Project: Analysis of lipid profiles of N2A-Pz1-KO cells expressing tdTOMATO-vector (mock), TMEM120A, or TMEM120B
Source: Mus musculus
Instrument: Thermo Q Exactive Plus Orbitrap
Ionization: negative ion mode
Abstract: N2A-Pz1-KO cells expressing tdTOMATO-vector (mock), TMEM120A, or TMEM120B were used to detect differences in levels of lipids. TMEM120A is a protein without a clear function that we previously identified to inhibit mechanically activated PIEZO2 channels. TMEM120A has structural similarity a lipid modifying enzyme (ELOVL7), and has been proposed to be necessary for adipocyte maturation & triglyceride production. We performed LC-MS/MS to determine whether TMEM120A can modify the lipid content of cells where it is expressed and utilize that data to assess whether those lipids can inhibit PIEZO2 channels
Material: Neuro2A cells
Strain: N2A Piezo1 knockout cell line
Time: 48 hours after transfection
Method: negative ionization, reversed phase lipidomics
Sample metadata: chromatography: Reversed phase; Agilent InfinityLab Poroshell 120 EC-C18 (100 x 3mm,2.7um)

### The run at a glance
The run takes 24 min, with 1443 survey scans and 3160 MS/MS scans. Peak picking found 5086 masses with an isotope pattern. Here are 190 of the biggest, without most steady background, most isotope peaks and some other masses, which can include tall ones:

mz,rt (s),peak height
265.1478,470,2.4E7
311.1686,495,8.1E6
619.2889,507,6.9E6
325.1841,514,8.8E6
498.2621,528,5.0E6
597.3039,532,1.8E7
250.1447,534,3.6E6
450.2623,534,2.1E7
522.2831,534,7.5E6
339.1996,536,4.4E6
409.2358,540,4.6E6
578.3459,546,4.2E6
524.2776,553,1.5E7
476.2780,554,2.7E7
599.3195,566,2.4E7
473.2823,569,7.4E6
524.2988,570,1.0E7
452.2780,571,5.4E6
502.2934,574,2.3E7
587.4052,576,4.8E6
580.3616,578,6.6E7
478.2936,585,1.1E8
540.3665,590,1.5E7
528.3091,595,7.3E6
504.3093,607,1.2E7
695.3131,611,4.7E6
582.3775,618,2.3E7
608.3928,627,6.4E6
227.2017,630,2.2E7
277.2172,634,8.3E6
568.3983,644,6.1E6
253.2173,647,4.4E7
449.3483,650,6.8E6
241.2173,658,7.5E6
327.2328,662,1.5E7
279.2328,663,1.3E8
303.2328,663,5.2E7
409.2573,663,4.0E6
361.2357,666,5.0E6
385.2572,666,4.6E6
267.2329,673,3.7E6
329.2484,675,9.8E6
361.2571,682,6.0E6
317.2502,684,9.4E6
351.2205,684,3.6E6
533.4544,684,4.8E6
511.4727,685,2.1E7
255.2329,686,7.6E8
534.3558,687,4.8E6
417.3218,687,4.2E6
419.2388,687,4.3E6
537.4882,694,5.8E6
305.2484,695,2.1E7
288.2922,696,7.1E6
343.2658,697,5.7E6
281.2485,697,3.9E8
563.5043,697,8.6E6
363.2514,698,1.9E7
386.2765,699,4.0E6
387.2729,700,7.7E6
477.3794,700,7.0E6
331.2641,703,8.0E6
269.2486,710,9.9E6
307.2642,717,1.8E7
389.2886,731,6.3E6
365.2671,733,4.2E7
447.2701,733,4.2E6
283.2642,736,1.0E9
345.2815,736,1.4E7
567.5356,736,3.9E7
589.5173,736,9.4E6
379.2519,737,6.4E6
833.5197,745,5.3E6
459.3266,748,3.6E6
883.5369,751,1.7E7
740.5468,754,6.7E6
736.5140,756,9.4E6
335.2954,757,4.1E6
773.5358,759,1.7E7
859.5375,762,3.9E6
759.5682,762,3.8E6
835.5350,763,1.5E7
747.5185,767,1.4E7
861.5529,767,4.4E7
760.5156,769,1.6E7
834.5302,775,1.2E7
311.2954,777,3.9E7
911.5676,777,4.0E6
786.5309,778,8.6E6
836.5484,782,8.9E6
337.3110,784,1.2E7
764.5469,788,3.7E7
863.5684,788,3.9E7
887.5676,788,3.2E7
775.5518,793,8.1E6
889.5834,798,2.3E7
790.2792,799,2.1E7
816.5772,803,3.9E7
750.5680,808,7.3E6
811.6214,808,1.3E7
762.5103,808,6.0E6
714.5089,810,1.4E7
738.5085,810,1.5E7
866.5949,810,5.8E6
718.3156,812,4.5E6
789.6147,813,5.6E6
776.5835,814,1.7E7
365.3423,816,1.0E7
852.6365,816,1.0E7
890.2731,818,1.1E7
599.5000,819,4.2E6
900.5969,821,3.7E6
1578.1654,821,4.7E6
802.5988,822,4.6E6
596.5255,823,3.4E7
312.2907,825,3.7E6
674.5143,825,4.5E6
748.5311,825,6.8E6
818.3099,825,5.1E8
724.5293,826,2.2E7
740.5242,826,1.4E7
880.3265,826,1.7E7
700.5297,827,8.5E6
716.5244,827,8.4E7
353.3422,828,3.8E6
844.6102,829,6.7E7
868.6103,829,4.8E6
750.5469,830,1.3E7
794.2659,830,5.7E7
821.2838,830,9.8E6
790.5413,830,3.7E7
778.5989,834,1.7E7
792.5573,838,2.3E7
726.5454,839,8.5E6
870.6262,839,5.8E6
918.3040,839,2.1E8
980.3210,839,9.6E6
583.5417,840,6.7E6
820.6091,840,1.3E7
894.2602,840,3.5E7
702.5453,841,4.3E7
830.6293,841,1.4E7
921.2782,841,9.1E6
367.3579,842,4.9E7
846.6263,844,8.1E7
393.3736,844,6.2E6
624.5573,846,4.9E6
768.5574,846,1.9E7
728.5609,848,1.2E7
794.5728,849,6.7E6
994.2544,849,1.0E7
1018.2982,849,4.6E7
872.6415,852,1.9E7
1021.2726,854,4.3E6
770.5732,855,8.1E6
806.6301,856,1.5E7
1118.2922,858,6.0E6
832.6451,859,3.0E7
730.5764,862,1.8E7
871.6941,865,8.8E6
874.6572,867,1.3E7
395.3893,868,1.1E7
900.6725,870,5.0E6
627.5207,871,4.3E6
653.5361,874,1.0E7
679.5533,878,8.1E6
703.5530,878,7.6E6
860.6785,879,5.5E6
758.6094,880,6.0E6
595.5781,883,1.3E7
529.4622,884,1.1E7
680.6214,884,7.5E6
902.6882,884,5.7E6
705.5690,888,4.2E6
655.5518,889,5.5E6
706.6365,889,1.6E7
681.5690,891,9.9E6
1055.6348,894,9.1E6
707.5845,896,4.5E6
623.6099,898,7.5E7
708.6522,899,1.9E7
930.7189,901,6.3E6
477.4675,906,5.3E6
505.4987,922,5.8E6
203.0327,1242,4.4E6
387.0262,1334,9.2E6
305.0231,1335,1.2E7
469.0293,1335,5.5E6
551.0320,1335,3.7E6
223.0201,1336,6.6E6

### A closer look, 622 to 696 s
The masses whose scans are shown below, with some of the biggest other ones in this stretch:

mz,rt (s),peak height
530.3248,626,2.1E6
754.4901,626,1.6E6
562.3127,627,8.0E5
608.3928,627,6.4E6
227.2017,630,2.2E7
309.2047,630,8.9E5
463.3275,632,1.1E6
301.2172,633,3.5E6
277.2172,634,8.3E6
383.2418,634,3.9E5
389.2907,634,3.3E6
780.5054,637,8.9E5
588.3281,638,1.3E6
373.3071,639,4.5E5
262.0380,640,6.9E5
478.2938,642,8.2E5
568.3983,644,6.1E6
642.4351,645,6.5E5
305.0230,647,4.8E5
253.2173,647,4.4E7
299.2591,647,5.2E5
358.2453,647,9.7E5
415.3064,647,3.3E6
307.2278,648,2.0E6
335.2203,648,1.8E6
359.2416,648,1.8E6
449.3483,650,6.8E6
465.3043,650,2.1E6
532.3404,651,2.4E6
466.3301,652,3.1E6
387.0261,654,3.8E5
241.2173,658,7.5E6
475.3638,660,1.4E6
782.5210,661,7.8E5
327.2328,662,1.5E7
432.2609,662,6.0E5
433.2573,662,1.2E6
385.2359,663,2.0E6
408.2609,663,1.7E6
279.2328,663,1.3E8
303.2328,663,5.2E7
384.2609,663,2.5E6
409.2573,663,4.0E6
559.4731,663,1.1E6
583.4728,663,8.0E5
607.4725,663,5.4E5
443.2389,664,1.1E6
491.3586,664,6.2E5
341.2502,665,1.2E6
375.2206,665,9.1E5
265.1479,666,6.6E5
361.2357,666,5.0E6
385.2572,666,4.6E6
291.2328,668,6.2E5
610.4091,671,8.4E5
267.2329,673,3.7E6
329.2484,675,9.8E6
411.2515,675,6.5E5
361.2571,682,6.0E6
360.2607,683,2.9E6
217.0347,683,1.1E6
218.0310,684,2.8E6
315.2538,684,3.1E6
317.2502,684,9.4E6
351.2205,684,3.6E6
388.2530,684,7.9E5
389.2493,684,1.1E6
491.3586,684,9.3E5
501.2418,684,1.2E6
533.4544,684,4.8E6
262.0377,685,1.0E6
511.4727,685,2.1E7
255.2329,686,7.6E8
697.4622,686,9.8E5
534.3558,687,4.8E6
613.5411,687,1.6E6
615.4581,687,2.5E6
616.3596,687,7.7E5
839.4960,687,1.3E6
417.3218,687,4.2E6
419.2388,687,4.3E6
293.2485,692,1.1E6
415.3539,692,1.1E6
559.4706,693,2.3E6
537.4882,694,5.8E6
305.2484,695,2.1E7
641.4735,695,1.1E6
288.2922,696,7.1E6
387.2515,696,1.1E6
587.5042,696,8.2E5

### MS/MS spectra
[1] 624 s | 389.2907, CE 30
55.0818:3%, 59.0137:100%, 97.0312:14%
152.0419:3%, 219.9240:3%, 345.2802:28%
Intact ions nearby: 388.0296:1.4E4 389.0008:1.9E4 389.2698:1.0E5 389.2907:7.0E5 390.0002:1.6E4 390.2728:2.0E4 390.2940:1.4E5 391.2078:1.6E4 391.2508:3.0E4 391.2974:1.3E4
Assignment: Small ions: 59.0137 C2H3O2-. Tentative formulas, best first: C21H41O6- 0.46.

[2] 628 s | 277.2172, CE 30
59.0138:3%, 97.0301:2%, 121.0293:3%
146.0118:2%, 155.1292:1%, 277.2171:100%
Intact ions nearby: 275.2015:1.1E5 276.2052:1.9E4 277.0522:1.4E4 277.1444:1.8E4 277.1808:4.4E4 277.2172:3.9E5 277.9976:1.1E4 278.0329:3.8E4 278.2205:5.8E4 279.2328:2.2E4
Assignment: Ion C18H29O2-, likely [M-H]- of C18H30O2; structure open.
Peak formulas, by exact mass: 277.2171 C18H29O2- precursor | 121.0293 C7H5O2- | 97.0301 C5H5O2- | 59.0138 C2H3O2-

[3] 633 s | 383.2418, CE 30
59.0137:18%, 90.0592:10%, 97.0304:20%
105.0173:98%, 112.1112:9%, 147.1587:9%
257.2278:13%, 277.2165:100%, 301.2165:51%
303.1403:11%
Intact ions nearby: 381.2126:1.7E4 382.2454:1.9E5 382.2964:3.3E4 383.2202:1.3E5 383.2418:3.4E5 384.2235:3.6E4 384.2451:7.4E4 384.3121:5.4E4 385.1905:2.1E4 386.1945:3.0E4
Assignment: Small ions: 97.0304 C5H5O2-, 59.0137 C2H3O2-.

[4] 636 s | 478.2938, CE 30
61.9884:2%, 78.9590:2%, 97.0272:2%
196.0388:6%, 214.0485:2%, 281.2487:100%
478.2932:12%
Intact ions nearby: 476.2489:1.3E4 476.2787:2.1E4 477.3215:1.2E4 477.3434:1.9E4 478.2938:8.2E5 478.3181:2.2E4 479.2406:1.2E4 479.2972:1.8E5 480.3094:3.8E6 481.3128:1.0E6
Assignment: Lipid: LPE 18:1 (C23H46NO7P, [M-H]-).
Peak formulas, by exact mass: 478.2932 C23H45NO7P- precursor | 281.2487 C18H33O2- | 196.0388 C5H11NO5P-

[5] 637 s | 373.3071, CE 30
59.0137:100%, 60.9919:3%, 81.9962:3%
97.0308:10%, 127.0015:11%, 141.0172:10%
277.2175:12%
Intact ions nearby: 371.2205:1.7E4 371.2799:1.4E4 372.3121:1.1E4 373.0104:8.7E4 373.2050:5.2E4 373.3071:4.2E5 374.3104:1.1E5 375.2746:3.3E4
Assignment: Small ions: 59.0137 C2H3O2-. Tentative formulas, best first: C20H41N2O4- 0.24.

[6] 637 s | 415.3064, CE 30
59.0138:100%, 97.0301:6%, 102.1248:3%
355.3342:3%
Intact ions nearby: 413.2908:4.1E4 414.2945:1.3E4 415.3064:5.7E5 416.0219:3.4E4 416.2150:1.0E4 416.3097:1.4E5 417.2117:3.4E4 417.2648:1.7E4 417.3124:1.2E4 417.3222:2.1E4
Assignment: Ion formula C23H43O6-; adduct and structure open.
Peak formulas, by exact mass: 97.0301 C5H5O2- | 59.0138 C2H3O2-

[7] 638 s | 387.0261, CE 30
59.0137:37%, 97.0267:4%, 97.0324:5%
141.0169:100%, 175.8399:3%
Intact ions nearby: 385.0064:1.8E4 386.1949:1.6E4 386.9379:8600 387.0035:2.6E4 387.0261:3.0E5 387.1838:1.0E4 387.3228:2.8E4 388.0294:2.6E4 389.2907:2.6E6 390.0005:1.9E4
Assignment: Probably not a sample metabolite as such: salt cluster ion, C10H15O10Na4-.

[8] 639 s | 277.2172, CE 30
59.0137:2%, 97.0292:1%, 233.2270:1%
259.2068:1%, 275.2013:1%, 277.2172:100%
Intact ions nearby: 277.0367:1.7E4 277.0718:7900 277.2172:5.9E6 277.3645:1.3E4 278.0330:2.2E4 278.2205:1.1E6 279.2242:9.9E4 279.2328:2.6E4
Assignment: Ion formula C18H29O2-; adduct and structure open. Class: Fatty Acyls.
Peak formulas, by exact mass: 277.2172 C18H29O2- precursor | 259.2068 C18H27O- | 233.2270 C17H29- | 97.0292 C5H5O2- | 59.0137 C2H3O2-

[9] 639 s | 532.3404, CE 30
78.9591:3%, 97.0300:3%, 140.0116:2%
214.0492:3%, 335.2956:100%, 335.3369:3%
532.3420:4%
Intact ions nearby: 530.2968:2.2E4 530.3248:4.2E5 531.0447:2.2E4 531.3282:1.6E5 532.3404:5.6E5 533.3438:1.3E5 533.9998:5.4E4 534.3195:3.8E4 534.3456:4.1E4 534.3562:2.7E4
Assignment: Fragments are those of a lysophosphatidylethanolamine. Mass fits LPE 22:2, C27H52NO7P, as [M-H]-. Double-bond position and branching are not determined.
Peak formulas, by exact mass: 532.3420 C27H51NO7P- precursor | 335.2956 C22H39O2-

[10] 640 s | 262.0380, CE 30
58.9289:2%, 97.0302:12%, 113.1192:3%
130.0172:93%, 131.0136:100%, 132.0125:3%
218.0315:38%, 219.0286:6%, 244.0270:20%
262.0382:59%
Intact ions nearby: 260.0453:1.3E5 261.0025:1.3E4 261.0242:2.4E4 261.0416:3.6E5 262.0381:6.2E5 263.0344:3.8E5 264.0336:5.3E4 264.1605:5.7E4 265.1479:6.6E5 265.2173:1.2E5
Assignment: Likely metal adduct ion.

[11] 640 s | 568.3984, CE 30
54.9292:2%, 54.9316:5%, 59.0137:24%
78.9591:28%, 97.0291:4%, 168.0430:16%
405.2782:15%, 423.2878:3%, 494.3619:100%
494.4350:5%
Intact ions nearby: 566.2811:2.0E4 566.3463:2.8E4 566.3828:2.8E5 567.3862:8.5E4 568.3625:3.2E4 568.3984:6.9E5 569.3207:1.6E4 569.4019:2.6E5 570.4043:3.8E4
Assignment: Ion C28H59NO8P-, likely [M+CH3COO]- of C26H56NO6P; structure open. Class: Glycerophospholipids.
Peak formulas, by exact mass: 494.3619 C25H53NO6P- | 405.2782 C21H42O5P- | 168.0430 C4H11NO4P- | 78.9591 O3P- | 59.0137 C2H3O2-

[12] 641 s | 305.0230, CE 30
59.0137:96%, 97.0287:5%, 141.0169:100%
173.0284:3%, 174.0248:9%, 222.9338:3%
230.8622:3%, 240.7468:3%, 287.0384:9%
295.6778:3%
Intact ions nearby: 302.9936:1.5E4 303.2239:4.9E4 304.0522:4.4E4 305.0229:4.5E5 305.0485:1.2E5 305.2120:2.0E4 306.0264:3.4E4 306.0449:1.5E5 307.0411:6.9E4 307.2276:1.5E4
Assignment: Probably not a sample metabolite as such: salt cluster ion, C8H12O8Na3-.

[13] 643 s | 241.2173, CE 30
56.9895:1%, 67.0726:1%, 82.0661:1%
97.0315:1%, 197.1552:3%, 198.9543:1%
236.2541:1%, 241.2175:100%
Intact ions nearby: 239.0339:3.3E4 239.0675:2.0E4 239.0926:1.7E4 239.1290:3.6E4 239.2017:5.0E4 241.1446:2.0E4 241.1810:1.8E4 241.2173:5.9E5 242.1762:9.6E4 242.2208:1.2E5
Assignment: Best ion formula, uncertain: C15H29O2-.

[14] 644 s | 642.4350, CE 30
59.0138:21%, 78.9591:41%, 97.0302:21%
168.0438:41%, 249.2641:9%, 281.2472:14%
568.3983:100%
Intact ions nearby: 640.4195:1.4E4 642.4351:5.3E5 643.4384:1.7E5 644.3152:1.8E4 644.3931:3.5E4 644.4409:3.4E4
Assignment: Tentative formulas, best first: C31H65NO10P- 0.66. Under C31H65NO10P-: peaks explained: 568.3983 C28H59NO8P-, 281.2472 C18H33O2-, 168.0438 C4H11NO4P-, 97.0302 C5H5O2-, 78.9591 O3P-, 59.0138 C2H3O2-.

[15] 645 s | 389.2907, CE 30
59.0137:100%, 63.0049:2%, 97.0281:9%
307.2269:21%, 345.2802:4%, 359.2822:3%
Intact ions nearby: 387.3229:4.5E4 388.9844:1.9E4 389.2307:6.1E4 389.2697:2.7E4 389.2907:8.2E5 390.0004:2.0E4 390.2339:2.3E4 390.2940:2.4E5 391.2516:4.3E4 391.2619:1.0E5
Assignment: Best ion formula, uncertain: C21H41O6-.
Peak formulas, by exact mass: 307.2269 C19H31O3- | 59.0137 C2H3O2-

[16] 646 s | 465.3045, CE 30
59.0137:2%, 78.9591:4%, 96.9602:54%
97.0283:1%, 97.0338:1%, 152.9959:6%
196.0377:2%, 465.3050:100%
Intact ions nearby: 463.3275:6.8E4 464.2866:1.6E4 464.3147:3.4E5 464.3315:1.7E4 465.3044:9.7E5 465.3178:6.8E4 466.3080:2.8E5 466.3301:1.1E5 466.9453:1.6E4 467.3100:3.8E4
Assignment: Tentative formulas, best first: C27H45O4S- 0.29.

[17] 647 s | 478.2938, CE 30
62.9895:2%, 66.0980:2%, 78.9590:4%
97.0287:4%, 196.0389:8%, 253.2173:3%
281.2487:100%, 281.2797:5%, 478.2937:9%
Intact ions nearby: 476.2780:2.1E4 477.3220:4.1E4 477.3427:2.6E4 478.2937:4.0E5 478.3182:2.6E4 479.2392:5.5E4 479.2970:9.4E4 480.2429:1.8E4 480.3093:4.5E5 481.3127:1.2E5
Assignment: Level 3: LPE 18:1 | C23H46NO7P | [M-H]-.
Peak formulas, by exact mass: 478.2937 C23H45NO7P- precursor | 281.2487 C18H33O2- | 196.0389 C5H11NO5P- | 97.0287 C5H5O2- | 78.9590 O3P-

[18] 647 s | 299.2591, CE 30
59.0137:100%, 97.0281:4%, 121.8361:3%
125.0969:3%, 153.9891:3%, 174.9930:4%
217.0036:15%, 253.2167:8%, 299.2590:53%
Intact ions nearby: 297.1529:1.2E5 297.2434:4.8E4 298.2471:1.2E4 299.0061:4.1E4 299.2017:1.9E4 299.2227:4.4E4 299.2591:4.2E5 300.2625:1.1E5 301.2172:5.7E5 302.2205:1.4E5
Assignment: Ion C18H35O3-, likely [M-H]- of C18H36O3; structure open.
Peak formulas, by exact mass: 299.2590 C18H35O3- precursor | 253.2167 C16H29O2- | 59.0137 C2H3O2-
Possible structures for C18H36O3 [M-H]- (probability): 3-hydroxyoctadecanoate, CCCCCCCCCCCCCCCC(O)CC(=O)O, p=0.16 | other, p=0.84

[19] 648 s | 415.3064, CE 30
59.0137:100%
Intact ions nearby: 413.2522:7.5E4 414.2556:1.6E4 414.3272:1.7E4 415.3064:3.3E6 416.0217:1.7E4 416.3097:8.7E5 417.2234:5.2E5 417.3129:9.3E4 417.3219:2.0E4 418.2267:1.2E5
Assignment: Ion formula C23H43O6-; adduct and structure open.
Peak formulas, by exact mass: 59.0137 C2H3O2-

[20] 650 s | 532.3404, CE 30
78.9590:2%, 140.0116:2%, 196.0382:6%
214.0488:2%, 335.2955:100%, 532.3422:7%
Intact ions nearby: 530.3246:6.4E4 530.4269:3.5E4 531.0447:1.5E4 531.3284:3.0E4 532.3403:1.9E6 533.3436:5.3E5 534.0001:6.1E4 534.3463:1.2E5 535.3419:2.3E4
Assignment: Fragments are those of a lysophosphatidylethanolamine. Mass fits LPE 22:2, C27H52NO7P, as [M-H]-.
Peak formulas, by exact mass: 532.3422 C27H51NO7P- precursor | 335.2955 C22H39O2- | 196.0382 C5H11NO5P-

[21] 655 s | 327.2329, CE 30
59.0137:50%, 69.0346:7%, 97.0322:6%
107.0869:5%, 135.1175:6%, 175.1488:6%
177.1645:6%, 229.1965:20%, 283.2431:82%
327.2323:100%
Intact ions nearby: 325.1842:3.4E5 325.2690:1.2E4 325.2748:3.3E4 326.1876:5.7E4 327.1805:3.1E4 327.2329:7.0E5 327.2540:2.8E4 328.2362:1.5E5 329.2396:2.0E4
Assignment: [M-H]- of C22H32O2. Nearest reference: FA 22:6; the fit is partial. Belongs to fatty acid.
Peak formulas, by exact mass: 327.2323 C22H31O2- precursor | 283.2431 C21H31- | 229.1965 C17H25- | 177.1645 C13H21- | 175.1488 C13H19- | 135.1175 C10H15- | 107.0869 C8H11- | 69.0346 C4H5O- | 59.0137 C2H3O2-

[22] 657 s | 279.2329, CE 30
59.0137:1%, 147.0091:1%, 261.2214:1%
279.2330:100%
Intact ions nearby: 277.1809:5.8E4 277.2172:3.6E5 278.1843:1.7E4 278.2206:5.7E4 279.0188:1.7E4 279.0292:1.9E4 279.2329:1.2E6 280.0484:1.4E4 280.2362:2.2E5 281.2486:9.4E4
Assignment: Ion C18H31O2-, likely [M-H]- of C18H32O2; structure open.
Peak formulas, by exact mass: 279.2330 C18H31O2- precursor | 261.2214 C18H29O- | 59.0137 C2H3O2-

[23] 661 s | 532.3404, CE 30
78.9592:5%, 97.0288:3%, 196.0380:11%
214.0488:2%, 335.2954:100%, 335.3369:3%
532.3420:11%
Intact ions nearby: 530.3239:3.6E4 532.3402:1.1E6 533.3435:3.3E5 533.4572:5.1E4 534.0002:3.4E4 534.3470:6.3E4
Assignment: Fragments are those of a lysophosphatidylethanolamine. Mass fits LPE 22:2, C27H52NO7P, as [M-H]-. Double-bond position and branching are not determined.
Peak formulas, by exact mass: 532.3420 C27H51NO7P- precursor | 335.2954 C22H39O2- | 196.0380 C5H11NO5P- | 78.9592 O3P-

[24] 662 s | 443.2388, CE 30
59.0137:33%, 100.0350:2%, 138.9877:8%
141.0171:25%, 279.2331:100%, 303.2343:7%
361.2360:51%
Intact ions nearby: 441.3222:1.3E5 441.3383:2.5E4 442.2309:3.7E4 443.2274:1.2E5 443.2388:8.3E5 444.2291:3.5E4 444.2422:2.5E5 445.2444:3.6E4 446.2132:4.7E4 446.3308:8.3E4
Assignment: Tentatively the lipid FA 22:5 (C22H34O2, [M+CF3COO]-). Another ion of the same compound would help confirm this.
Peak formulas, by exact mass: 141.0171 C4H4F3O2- | 59.0137 C2H3O2-

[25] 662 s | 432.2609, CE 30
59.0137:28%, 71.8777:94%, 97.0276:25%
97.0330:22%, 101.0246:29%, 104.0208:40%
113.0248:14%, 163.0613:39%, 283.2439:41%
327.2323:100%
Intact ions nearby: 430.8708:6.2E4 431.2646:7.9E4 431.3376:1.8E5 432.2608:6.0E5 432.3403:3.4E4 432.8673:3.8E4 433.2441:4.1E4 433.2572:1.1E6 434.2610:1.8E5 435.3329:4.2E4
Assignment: Small ions: 113.0248 C5H5O3-, 101.0246 C4H5O3-, 59.0137 C2H3O2-.

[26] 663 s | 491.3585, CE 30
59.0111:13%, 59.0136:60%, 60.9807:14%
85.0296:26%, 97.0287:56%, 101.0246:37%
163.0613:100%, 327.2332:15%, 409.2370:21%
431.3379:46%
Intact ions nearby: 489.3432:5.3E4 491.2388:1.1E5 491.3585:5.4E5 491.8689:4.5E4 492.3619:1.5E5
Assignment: Precursor loses C2H4O2 to 431.3379. Small ions: 101.0246 C4H5O3-, 85.0296 C4H5O2-, 59.0136 C2H3O2-.

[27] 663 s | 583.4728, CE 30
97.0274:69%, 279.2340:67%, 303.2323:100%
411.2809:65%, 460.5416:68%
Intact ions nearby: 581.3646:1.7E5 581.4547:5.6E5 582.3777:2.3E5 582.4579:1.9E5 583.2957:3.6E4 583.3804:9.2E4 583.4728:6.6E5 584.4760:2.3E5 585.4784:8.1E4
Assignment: Best ion formula, uncertain: C38H63O4-. Much of the strong signal is not assigned to this ion.

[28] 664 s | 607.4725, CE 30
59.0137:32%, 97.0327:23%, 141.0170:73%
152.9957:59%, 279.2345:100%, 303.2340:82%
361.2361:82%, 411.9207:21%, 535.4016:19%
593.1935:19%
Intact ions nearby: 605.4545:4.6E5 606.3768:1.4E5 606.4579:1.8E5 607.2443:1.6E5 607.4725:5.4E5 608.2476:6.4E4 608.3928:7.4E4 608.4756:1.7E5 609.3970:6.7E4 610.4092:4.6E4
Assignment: Best ion formula, uncertain: C40H63O4-. Class: Fatty Acyls. Another ion of the same compound would help confirm this.
Peak formulas, by exact mass: 361.2361 C22H33O4- | 303.2340 C20H31O2- | 279.2345 C18H31O2- | 59.0137 C2H3O2-

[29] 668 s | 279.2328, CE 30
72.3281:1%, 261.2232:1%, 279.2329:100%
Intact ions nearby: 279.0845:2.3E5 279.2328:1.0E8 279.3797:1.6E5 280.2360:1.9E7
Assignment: Ion formula C18H31O2-; adduct and structure open. This scan alone may not settle the call.

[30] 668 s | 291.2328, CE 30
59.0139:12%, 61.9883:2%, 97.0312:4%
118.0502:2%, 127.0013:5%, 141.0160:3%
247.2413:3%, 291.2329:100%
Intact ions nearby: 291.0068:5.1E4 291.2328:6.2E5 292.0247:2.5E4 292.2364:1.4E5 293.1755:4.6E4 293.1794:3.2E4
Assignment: Precursor loses CO2 to 247.2413. Small ions: 59.0139 C2H3O2-.

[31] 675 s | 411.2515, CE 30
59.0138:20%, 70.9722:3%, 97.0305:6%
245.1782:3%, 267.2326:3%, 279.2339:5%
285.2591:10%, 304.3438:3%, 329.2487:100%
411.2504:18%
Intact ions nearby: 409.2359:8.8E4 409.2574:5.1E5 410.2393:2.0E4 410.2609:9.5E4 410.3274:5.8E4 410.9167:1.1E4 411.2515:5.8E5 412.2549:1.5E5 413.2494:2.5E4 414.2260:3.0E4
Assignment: Small ions: 97.0305 C5H5O2-, 59.0138 C2H3O2-.

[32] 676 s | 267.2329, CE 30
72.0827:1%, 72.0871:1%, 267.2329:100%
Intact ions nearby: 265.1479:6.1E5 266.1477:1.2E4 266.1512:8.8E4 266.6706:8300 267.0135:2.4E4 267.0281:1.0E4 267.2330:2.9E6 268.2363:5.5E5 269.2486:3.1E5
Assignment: Best ion formula, uncertain: C17H31O2-. This scan alone may not settle the call.

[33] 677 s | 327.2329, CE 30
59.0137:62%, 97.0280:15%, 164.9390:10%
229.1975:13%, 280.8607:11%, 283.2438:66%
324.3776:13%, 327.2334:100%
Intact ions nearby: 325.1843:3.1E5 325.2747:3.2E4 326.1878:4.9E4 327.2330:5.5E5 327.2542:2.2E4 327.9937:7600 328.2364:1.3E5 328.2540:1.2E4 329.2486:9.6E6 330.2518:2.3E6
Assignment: Lipid FA 22:6 (C22H32O2, [M-H]-); chains and positions are not fixed.
Peak formulas, by exact mass: 327.2334 C22H31O2- precursor | 283.2438 C21H31- | 229.1975 C17H25- | 59.0137 C2H3O2-

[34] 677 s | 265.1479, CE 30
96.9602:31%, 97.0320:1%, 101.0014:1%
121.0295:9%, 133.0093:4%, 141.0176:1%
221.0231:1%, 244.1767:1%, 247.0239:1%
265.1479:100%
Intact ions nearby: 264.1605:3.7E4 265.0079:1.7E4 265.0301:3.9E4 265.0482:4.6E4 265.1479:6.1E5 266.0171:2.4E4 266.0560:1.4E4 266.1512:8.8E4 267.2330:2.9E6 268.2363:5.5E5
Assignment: Tentatively Dodecyl sulfate, CCCCCCCCCCCCOS(=O)(=O)O or a related isomer (C12H26O4S, [M-H]-). This spectrum alone may not be enough to confirm it.
Peak formulas, by exact mass: 265.1479 C12H25O4S- precursor | 96.9602 HO4S-

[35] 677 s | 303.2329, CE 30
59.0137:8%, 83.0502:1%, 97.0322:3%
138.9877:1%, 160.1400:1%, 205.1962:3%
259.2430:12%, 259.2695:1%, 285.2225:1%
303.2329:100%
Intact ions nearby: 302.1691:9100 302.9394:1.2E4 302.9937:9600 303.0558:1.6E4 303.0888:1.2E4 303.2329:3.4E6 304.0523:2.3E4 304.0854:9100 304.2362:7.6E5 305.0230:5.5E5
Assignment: Ion formula C20H31O2-; adduct and structure open. Class: Fatty Acyls.
Peak formulas, by exact mass: 303.2329 C20H31O2- precursor | 285.2225 C20H29O- | 259.2430 C19H31- | 205.1962 C15H25- | 83.0502 C5H7O- | 59.0137 C2H3O2-

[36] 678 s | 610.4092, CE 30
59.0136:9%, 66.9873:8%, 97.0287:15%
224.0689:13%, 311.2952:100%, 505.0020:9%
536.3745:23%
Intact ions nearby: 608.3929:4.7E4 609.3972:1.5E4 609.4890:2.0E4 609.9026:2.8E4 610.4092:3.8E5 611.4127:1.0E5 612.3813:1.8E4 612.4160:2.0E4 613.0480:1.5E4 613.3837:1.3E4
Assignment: Likely the lipid LPC 20:0 (C28H58NO7P, [M+CH3COO]-).
Peak formulas, by exact mass: 536.3745 C27H55NO7P- | 311.2952 C20H39O2- | 224.0689 C7H15NO5P- | 97.0287 C5H5O2- | 59.0136 C2H3O2-

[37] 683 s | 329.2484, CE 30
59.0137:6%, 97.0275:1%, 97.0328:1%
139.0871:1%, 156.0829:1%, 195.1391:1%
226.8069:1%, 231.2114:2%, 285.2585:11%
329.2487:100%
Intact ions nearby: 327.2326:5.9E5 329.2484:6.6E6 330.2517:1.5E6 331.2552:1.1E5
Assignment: Ion C22H33O2-, likely [M-H]- of C22H34O2; structure open. Class: Fatty Acyls.
Peak formulas, by exact mass: 329.2487 C22H33O2- precursor | 285.2585 C21H33- | 231.2114 C17H27- | 195.1391 C12H19O2- | 59.0137 C2H3O2-

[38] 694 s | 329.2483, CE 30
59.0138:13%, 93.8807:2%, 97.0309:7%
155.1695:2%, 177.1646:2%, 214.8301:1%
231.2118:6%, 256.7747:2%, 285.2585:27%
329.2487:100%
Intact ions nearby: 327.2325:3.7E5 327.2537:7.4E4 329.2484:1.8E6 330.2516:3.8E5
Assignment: Ion formula C22H33O2-; adduct and structure open. Class: Fatty Acyls.
Peak formulas, by exact mass: 329.2487 C22H33O2- precursor | 285.2585 C21H33- | 231.2118 C17H27- | 177.1646 C13H21- | 59.0138 C2H3O2-

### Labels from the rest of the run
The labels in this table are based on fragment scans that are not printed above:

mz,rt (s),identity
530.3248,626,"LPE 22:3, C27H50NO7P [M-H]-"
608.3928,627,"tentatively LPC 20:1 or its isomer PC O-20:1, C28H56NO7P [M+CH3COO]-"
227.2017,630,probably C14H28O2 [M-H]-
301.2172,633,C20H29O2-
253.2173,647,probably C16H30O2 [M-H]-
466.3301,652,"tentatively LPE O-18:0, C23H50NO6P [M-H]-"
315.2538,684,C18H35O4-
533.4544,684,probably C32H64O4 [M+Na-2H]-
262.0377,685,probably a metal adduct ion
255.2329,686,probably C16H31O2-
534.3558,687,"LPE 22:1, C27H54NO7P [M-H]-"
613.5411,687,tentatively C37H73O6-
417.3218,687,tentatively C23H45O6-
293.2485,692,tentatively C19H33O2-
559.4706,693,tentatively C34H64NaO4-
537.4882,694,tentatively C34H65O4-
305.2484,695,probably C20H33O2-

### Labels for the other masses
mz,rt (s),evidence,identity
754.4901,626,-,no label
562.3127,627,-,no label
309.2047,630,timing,probably [M-H+CH3COONa]- of the molecule that gives 227.2017 (C14H28O2)
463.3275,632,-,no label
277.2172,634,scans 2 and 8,probably C18H30O2 [M-H]-
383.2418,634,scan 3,no label
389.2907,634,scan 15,tentatively C21H41O6-
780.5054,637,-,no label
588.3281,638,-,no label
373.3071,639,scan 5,no label
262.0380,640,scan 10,probably a metal adduct ion
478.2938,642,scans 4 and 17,"LPE 18:1, C23H46NO7P [M-H]-"
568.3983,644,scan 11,probably C26H56NO6P [M+CH3COO]-
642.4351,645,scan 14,no label
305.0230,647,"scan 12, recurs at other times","probably a salt cluster ion (perhaps background, or a peak's tail)"
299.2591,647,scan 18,probably C18H36O3 [M-H]-
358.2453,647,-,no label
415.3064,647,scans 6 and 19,C23H43O6-
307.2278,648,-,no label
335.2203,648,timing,probably [M-H+CH3COONa]- of the molecule that gives 253.2173 (C16H30O2)
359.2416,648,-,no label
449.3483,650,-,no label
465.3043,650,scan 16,no label
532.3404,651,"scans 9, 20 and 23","LPE 22:2, C27H52NO7P [M-H]-"
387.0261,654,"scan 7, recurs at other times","probably a salt cluster ion (perhaps background, or a peak's tail)"
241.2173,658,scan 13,tentatively C15H29O2-
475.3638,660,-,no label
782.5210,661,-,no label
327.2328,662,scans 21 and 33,"FA 22:6, C22H32O2 [M-H]-"
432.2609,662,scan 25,no label
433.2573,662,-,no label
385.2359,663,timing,probably [M-H+CH3COONa]- of the molecule that gives 303.2328 (C20H32O2)
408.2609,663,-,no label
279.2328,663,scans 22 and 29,probably C18H32O2 [M-H]-
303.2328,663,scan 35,"C20H31O2-, which with 385.2359 and 607.4725 fits [M-H]- of C20H32O2"
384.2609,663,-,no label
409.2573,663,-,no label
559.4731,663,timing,probably [2M-H]- of the molecule that gives 279.2328 (C18H32O2)
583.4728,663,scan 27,tentatively C38H63O4- (the spectrum may be mixed)
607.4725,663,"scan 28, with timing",probably [2M-H]- of the molecule that gives 303.2328 (C20H32O2)
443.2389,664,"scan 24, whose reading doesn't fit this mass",no label
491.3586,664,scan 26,no label
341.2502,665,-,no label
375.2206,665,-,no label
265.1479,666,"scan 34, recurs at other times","tentatively Dodecyl sulfate or an isomer, C12H26O4S [M-H]-, usually a lab contaminant (perhaps background, or a peak's tail)"
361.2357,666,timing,probably [M-H+CH3COONa]- of the molecule that gives 279.2328 (C18H32O2)
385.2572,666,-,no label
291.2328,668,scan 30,no label
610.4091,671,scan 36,"likely LPC 20:0, C28H58NO7P [M+CH3COO]-"
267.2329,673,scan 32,tentatively C17H31O2-
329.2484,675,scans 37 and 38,probably C22H34O2 [M-H]-
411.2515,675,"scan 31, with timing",probably [M-H+CH3COONa]- of the molecule that gives 329.2484 (C22H34O2)
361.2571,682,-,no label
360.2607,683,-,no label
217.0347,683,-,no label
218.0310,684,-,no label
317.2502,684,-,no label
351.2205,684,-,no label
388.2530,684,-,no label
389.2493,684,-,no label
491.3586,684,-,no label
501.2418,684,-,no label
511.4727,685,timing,probably [M-H]- of the molecule that gives 533.4544 (C32H64O4)
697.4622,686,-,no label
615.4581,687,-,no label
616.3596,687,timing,probably [M-H+CH3COONa]- of the molecule that gives 534.3558 (LPE 22:1)
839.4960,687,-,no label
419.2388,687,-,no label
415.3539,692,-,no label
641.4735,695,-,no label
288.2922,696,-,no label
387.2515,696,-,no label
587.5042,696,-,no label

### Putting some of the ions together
- At 630 s, 2 masses probably come from one molecule, C14H28O2: 227.2017 [M-H]- and 309.2047 [M-H+CH3COONa]-.
- At 647 s, 2 masses probably come from one molecule, C16H30O2: 253.2173 [M-H]- and 335.2203 [M-H+CH3COONa]-.
- At 663 s, 3 masses probably come from one molecule, C18H32O2: 279.2328 [M-H]-, 361.2357 [M-H+CH3COONa]- and 559.4731 [2M-H]-.
- At 663 s, 3 masses probably come from one molecule, C20H32O2: 303.2328 [M-H]-, 385.2359 [M-H+CH3COONa]- and 607.4725 [2M-H]-.
- At 675 s, 2 masses probably come from one molecule, C22H34O2: 329.2484 [M-H]- and 411.2515 [M-H+CH3COONa]-.
- At 684 s, 2 masses probably come from one molecule, C32H64O4: 533.4544 [M+Na-2H]- and 511.4727 [M-H]-.
- At 687 s, 2 masses probably come from one molecule, LPE 22:1 (C27H54NO7P): 534.3558 [M-H]- and 616.3596 [M-H+CH3COONa]-.